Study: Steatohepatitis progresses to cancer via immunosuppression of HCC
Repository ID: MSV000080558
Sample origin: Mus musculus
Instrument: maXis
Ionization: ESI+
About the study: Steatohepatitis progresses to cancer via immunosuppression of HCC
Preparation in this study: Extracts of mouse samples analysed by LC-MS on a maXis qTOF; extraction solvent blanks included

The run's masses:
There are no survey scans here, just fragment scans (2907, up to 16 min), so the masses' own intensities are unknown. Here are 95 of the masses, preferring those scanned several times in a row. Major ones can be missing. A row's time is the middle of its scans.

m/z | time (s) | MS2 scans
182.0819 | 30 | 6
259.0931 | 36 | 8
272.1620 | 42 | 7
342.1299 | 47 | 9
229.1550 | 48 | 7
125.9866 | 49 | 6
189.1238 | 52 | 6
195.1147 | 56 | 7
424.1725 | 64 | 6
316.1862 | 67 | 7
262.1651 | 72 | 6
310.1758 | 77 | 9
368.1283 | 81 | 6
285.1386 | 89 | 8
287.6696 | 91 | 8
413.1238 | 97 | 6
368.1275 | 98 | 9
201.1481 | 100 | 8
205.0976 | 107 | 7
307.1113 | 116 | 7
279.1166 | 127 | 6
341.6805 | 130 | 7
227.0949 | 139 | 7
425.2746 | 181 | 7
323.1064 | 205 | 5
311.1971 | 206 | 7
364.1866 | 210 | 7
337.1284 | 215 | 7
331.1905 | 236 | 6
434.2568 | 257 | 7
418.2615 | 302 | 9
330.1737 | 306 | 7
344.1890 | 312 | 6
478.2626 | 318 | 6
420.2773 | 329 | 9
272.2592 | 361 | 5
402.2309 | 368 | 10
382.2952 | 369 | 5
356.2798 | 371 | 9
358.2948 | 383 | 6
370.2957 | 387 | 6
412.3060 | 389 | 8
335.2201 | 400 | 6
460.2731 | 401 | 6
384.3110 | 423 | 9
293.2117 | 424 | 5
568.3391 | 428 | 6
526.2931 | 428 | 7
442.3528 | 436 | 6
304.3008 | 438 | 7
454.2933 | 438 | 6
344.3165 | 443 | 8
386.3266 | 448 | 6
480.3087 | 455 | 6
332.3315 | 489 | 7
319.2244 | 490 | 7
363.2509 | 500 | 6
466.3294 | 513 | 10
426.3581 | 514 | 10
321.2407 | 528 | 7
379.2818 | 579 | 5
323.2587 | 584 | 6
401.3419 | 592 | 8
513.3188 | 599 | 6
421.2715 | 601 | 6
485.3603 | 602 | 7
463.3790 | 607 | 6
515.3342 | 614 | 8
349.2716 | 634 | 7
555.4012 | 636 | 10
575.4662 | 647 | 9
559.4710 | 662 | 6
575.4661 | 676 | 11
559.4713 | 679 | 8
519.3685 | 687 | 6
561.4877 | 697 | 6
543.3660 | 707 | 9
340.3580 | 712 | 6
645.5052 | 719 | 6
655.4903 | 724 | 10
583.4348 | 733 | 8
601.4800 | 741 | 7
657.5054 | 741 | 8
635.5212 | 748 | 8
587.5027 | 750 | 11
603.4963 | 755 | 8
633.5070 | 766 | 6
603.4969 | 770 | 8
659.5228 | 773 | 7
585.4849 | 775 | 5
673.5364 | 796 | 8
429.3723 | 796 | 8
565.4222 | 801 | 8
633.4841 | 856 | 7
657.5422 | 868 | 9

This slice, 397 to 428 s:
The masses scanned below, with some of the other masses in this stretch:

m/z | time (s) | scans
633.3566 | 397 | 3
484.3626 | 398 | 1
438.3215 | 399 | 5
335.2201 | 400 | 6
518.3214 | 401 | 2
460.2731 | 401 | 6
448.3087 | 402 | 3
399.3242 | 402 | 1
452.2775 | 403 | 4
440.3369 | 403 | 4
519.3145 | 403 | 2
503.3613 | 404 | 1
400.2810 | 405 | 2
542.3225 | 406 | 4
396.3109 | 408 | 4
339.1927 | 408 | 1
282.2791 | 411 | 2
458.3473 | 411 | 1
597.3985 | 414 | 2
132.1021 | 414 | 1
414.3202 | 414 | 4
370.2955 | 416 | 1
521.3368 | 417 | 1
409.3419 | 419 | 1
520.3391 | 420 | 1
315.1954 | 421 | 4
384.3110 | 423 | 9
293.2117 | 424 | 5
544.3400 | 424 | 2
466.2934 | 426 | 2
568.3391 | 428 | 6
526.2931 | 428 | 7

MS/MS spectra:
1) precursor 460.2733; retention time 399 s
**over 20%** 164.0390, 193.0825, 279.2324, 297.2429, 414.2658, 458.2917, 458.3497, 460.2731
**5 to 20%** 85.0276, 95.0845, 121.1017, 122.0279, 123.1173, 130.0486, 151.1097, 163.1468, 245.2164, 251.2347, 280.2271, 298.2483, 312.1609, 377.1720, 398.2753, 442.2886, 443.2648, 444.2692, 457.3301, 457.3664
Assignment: Tentative composition C23H42NO6S+.
Peak formulas, by exact mass:
  85.0276 = C4H5O2+
  95.0845 = C7H11+
  121.1017 = C9H13+
  122.0279 = C3H8NO2S+
  123.1173 = C9H15+
  130.0486 = C5H8NO3+
  163.1468 = C12H19+
  164.0390 = C5H10NO3S+
  251.2347 = C17H31O+
  279.2324 = C18H31O2+
  280.2271 = C17H30NO2+
  297.2429 = C18H33O3+
  312.1609 = C16H26NO3S+
  398.2753 = C22H40NO3S+ (CH2O3 lost)
  414.2658 = C22H40NO4S+ (CH2O2 lost)
  460.2731 = C23H42NO6S+ (precursor)

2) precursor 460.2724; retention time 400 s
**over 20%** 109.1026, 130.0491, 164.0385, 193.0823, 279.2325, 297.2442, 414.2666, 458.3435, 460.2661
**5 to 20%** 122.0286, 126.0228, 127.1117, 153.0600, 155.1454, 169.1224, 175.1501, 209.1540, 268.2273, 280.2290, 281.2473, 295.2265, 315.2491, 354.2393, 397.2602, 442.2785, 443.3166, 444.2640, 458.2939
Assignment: Tentative composition C23H42NO6S+.
Peak formulas, by exact mass:
  109.1026 = C8H13+
  122.0286 = C3H8NO2S+
  126.0228 = C2H8NO3S+
  127.1117 = C8H15O+
  130.0491 = C5H8NO3+
  164.0385 = C5H10NO3S+
  169.1224 = C10H17O2+
  175.1501 = C10H23S+
  209.1540 = C13H21O2+
  268.2273 = C16H30NO2+
  279.2325 = C18H31O2+
  280.2290 = C17H30NO2+
  281.2473 = C18H33O2+
  295.2265 = C18H31O3+
  297.2442 = C18H33O3+
  414.2666 = C22H40NO4S+ (CH2O2 lost)

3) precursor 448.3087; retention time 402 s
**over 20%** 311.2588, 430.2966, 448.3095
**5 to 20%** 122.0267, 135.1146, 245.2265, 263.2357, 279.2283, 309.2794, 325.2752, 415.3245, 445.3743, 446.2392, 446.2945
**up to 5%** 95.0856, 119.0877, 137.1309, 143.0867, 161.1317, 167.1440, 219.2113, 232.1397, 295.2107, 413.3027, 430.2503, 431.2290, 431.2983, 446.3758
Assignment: Ion C23H46NO5S+, likely [M+H]+ of C23H45NO5S; structure open. This scan alone may not settle the call.
Peak formulas, by exact mass:
  95.0856 = C7H11+
  119.0877 = C6H15S+
  122.0267 = C3H8NO2S+
  137.1309 = C10H17+
  143.0867 = C11H11+
  161.1317 = C12H17+
  167.1440 = C11H19O+
  219.2113 = C16H27+
  245.2265 = C18H29+
  263.2357 = C18H31O+
  309.2794 = C20H37O2+
  311.2588 = C19H35O3+
  325.2752 = C20H37O3+
  430.2966 = C23H44NO4S+ (H2O lost)
  448.3095 = C23H46NO5S+ (precursor)

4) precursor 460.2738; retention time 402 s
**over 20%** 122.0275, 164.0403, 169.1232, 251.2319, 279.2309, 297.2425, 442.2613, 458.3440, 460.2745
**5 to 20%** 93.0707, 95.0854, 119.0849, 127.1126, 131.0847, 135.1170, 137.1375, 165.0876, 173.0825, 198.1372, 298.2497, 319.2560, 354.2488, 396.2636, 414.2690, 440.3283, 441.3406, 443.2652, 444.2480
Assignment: Tentative composition C23H42NO6S+.
Peak formulas, by exact mass:
  93.0707 = C7H9+
  95.0854 = C7H11+
  119.0849 = C9H11+
  122.0275 = C3H8NO2S+
  127.1126 = C8H15O+
  131.0847 = C10H11+
  135.1170 = C10H15+
  169.1232 = C10H17O2+
  279.2309 = C18H31O2+
  297.2425 = C18H33O3+
  354.2488 = C20H36NO2S+
  414.2690 = C22H40NO4S+ (CH2O2 lost)
  442.2613 = C23H40NO5S+ (H2O lost)
  460.2745 = C23H42NO6S+ (precursor)

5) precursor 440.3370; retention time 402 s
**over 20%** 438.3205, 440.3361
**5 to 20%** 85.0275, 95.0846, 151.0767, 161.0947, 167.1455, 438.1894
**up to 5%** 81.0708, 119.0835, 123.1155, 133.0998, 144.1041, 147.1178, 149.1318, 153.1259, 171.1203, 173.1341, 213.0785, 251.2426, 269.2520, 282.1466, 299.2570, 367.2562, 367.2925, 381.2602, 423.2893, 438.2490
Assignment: Tentative composition C25H46NO5+. This scan alone may not settle the call.

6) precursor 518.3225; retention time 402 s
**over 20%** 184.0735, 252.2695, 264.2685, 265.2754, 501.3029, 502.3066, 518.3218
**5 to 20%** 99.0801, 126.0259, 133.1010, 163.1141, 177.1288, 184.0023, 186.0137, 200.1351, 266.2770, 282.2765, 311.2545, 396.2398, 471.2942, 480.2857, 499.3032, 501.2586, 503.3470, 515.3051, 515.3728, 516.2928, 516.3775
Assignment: A weak lead: LPC 18:3, C26H48NO7P, [M+H]+. This scan alone may not settle the call.
Peak formulas, by exact mass:
  99.0801 = C6H11O+
  133.1010 = C10H13+
  177.1288 = C12H17O+
  252.2695 = C17H34N+
  264.2685 = C18H34N+
  282.2765 = C18H36NO+
  311.2545 = C19H35O3+
  518.3218 = C26H49NO7P+ (precursor)

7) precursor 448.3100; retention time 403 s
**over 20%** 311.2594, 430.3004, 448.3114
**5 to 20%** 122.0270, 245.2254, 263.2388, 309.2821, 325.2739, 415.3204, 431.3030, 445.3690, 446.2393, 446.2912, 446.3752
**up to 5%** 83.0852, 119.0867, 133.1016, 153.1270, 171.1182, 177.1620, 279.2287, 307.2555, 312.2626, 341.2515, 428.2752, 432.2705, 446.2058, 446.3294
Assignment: Ion C23H46NO5S+, likely [M+H]+ of C23H45NO5S; structure open. This scan alone may not settle the call.
Peak formulas, by exact mass:
  83.0852 = C6H11+
  119.0867 = C9H11+
  122.0270 = C3H8NO2S+
  133.1016 = C10H13+
  153.1270 = C10H17O+
  177.1620 = C13H21+
  245.2254 = C18H29+
  263.2388 = C18H31O+
  279.2287 = C18H31O2+
  311.2594 = C19H35O3+
  325.2739 = C20H37O3+
  341.2515 = C20H37O2S+
  430.3004 = C23H44NO4S+ (H2O lost)
  448.3114 = C23H46NO5S+ (precursor)

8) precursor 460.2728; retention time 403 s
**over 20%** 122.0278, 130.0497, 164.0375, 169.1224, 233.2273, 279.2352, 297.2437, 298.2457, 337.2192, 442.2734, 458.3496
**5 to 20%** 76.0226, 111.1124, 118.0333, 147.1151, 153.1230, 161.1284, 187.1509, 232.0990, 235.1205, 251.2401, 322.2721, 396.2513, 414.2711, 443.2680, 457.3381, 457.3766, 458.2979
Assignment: Tentative composition C23H42NO6S+.
Peak formulas, by exact mass:
  76.0226 = C2H6NS+
  118.0333 = C4H8NOS+
  122.0278 = C3H8NO2S+
  130.0497 = C5H8NO3+
  147.1151 = C11H15+
  164.0375 = C5H10NO3S+
  169.1224 = C10H17O2+
  187.1509 = C11H23S+
  233.2273 = C17H29+
  297.2437 = C18H33O3+
  322.2721 = C20H36NO2+
  337.2192 = C20H33O2S+
  414.2711 = C22H40NO4S+ (CH2O2 lost)

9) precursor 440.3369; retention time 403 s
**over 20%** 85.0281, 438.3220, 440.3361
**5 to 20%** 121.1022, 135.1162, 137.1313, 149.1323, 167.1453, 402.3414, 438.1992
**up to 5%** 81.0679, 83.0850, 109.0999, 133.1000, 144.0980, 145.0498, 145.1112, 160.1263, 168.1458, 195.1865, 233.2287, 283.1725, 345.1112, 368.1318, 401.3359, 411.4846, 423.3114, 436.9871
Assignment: Tentative composition C25H46NO5+.

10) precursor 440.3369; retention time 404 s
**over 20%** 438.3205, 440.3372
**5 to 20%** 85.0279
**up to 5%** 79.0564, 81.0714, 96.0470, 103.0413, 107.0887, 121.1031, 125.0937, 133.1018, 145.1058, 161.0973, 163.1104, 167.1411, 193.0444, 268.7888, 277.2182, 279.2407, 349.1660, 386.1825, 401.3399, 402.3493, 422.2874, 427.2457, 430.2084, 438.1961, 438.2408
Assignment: Tentative composition C25H46NO5+.

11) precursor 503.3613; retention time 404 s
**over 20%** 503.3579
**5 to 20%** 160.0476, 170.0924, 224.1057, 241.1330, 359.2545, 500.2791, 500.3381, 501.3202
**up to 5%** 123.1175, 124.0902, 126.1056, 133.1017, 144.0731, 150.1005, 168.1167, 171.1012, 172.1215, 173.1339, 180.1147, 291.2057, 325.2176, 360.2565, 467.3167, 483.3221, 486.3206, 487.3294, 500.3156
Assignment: Fragments with one fitting formula: 133.1017 C10H13+, 123.1175 C9H15+. Formula: undetermined. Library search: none.

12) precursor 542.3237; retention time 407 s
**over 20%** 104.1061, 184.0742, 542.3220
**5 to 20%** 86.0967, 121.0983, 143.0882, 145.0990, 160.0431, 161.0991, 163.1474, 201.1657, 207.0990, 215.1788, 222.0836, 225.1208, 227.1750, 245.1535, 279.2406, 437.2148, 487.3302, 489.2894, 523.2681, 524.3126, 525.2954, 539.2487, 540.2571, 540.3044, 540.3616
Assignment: LPC 20:5, C28H48NO7P, [M+H]+; lysophosphatidylcholine by its class-specific fragments.
Peak formulas, by exact mass:
  86.0967 = C5H12N+
  104.1061 = C5H14NO+
  163.1474 = C12H19+
  201.1657 = C15H21+
  215.1788 = C16H23+
  245.1535 = C16H21O2+
  524.3126 = C28H47NO6P+ (H2O lost)
  525.2954 = C28H46O7P+ (NH3 lost)
  542.3220 = C28H49NO7P+ (precursor)

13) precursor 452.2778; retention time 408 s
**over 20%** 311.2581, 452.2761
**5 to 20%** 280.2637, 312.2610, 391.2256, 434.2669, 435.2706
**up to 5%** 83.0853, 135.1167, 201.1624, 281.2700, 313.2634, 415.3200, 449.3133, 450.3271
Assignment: [M+H]+ of LPE 16:1, C21H42NO7P (rule-based lipid annotation). Double-bond position and branching are not determined.
Peak formulas, by exact mass:
  280.2637 = C18H34NO+
  311.2581 = C19H35O3+
  391.2256 = C19H36O6P+ (C2H7NO lost)
  434.2669 = C21H41NO6P+ (H2O lost)
  452.2761 = C21H43NO7P+ (precursor)

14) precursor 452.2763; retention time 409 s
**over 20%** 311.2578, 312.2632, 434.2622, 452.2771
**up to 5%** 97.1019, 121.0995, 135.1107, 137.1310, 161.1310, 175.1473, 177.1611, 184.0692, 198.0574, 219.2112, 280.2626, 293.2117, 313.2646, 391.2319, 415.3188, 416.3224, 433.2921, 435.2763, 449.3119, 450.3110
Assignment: Level 3: LPE 16:1 | C21H42NO7P | [M+H]+. Double-bond position and branching are not determined.
Peak formulas, by exact mass:
  280.2626 = C18H34NO+
  311.2578 = C19H35O3+
  434.2622 = C21H41NO6P+ (H2O lost)
  452.2771 = C21H43NO7P+ (precursor)

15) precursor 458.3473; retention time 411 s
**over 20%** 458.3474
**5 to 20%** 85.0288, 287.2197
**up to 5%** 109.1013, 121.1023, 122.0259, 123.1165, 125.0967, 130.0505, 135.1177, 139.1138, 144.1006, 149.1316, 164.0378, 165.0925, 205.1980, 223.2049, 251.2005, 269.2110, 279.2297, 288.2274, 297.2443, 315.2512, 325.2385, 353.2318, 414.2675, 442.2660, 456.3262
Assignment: Level 3: CAR 18:1;O2 | C25H47NO6 | [M+H]+.
Peak formulas, by exact mass:
  85.0288 = C4H5O2+
  109.1013 = C8H13+
  121.1023 = C9H13+
  123.1165 = C9H15+
  125.0967 = C8H13O+
  130.0505 = C5H8NO3+
  135.1177 = C10H15+
  144.1006 = C7H14NO2+
  149.1316 = C11H17+
  165.0925 = C10H13O2+
  223.2049 = C15H27O+
  251.2005 = C16H27O2+
  269.2110 = C16H29O3+
  279.2297 = C18H31O2+
  287.2197 = C16H31O4+
  297.2443 = C18H33O3+
  315.2512 = C18H35O4+
  325.2385 = C19H33O4+
  458.3474 = C25H48NO6+ (precursor)

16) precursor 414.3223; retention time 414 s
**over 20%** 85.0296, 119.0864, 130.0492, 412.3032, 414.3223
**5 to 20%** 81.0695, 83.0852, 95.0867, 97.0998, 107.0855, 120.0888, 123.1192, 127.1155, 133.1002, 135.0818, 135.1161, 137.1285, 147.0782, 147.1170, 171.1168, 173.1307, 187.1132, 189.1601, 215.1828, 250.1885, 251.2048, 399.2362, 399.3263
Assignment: Lipid: CAR 16:1;O (C23H43NO5, [M+H]+). The places of the oxygens and of any double bond are not determined.
Peak formulas, by exact mass:
  81.0695 = C6H9+
  83.0852 = C6H11+
  85.0296 = C4H5O2+
  95.0867 = C7H11+
  97.0998 = C7H13+
  107.0855 = C8H11+
  119.0864 = C9H11+
  130.0492 = C5H8NO3+
  133.1002 = C10H13+
  135.0818 = C9H11O+
  135.1161 = C10H15+
  147.1170 = C11H15+
  171.1168 = C13H15+
  173.1307 = C13H17+
  187.1132 = C13H15O+
  414.3223 = C23H44NO5+ (precursor)

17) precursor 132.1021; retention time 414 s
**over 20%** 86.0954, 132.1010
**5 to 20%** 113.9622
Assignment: Ion C6H14NO2+, likely [M+H]+ of C6H13NO2; structure open. Class: Carboxylic acids and derivatives.
Candidates for C6H13NO2 [M+H]+, with the chance of each:
  Leucine, CC(C)CC(N)C(=O)O (0.25)
  Isoleucine, CCC(C)C(N)C(=O)O (0.11)
  other (0.64)
Peak formulas, by exact mass:
  86.0954 = C5H12N+ (CH2O2 lost)
  132.1010 = C6H14NO2+ (precursor)

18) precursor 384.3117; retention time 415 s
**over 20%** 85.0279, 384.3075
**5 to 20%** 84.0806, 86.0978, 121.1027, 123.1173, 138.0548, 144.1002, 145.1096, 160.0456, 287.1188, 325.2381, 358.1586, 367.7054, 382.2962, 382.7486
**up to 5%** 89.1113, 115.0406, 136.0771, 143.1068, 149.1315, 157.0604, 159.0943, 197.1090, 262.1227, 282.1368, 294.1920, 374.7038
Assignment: Level 3: CAR 15:1 | C22H41NO4 | [M+H]+. Double-bond position and branching are not determined.
Peak formulas, by exact mass:
  84.0806 = C5H10N+
  85.0279 = C4H5O2+
  86.0978 = C5H12N+
  121.1027 = C9H13+
  123.1173 = C9H15+
  136.0771 = C8H10NO+
  138.0548 = C7H8NO2+
  143.1068 = C8H15O2+
  144.1002 = C7H14NO2+
  149.1315 = C11H17+
  325.2381 = C19H33O4+ (C3H9N lost)
  384.3075 = C22H42NO4+ (precursor)

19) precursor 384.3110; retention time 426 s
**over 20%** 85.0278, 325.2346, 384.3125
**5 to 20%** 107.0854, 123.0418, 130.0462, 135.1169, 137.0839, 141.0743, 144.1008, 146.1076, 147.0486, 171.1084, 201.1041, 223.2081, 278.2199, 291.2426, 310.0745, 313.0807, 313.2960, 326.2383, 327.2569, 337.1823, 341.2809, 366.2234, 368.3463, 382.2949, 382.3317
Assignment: acylcarnitine; CAR 15:1; C22H41NO4; [M+H]+.
Peak formulas, by exact mass:
  85.0278 = C4H5O2+
  107.0854 = C8H11+
  135.1169 = C10H15+
  144.1008 = C7H14NO2+
  325.2346 = C19H33O4+ (C3H9N lost)
  384.3125 = C22H42NO4+ (precursor)

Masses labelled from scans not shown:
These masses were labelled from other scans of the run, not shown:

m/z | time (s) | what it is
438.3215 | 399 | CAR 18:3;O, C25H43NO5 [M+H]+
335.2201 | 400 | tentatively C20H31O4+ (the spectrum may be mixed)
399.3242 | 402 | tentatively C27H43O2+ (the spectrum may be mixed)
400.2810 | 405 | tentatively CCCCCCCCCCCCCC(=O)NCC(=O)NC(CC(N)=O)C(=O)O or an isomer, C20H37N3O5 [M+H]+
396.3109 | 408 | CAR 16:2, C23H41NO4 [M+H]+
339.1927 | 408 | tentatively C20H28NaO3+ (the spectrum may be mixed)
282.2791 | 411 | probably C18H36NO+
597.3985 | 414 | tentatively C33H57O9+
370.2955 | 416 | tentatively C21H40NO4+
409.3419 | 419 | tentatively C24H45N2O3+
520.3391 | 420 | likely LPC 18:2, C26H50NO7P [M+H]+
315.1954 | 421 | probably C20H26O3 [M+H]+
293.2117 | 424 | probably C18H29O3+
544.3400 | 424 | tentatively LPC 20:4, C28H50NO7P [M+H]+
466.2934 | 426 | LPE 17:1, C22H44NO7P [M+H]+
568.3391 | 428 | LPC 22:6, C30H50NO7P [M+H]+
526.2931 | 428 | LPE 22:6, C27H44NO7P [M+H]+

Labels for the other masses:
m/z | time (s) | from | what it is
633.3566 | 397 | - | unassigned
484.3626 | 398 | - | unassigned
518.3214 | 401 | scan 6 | tentatively LPC 18:3, C26H48NO7P [M+H]+
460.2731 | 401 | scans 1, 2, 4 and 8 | tentatively C23H42NO6S+
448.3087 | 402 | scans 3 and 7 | probably C23H45NO5S [M+H]+
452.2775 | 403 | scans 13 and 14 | LPE 16:1, C21H42NO7P [M+H]+
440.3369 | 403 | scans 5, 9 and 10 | tentatively C25H46NO5+
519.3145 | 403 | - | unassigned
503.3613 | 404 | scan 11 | unassigned
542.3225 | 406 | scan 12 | LPC 20:5, C28H48NO7P [M+H]+
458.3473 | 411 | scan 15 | CAR 18:1;O2, C25H47NO6 [M+H]+
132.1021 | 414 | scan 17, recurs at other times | probably C6H13NO2 [M+H]+ (perhaps background, or a peak's tail)
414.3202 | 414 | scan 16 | CAR 16:1;O, C23H43NO5 [M+H]+
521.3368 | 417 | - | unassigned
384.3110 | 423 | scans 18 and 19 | CAR 15:1, C22H41NO4 [M+H]+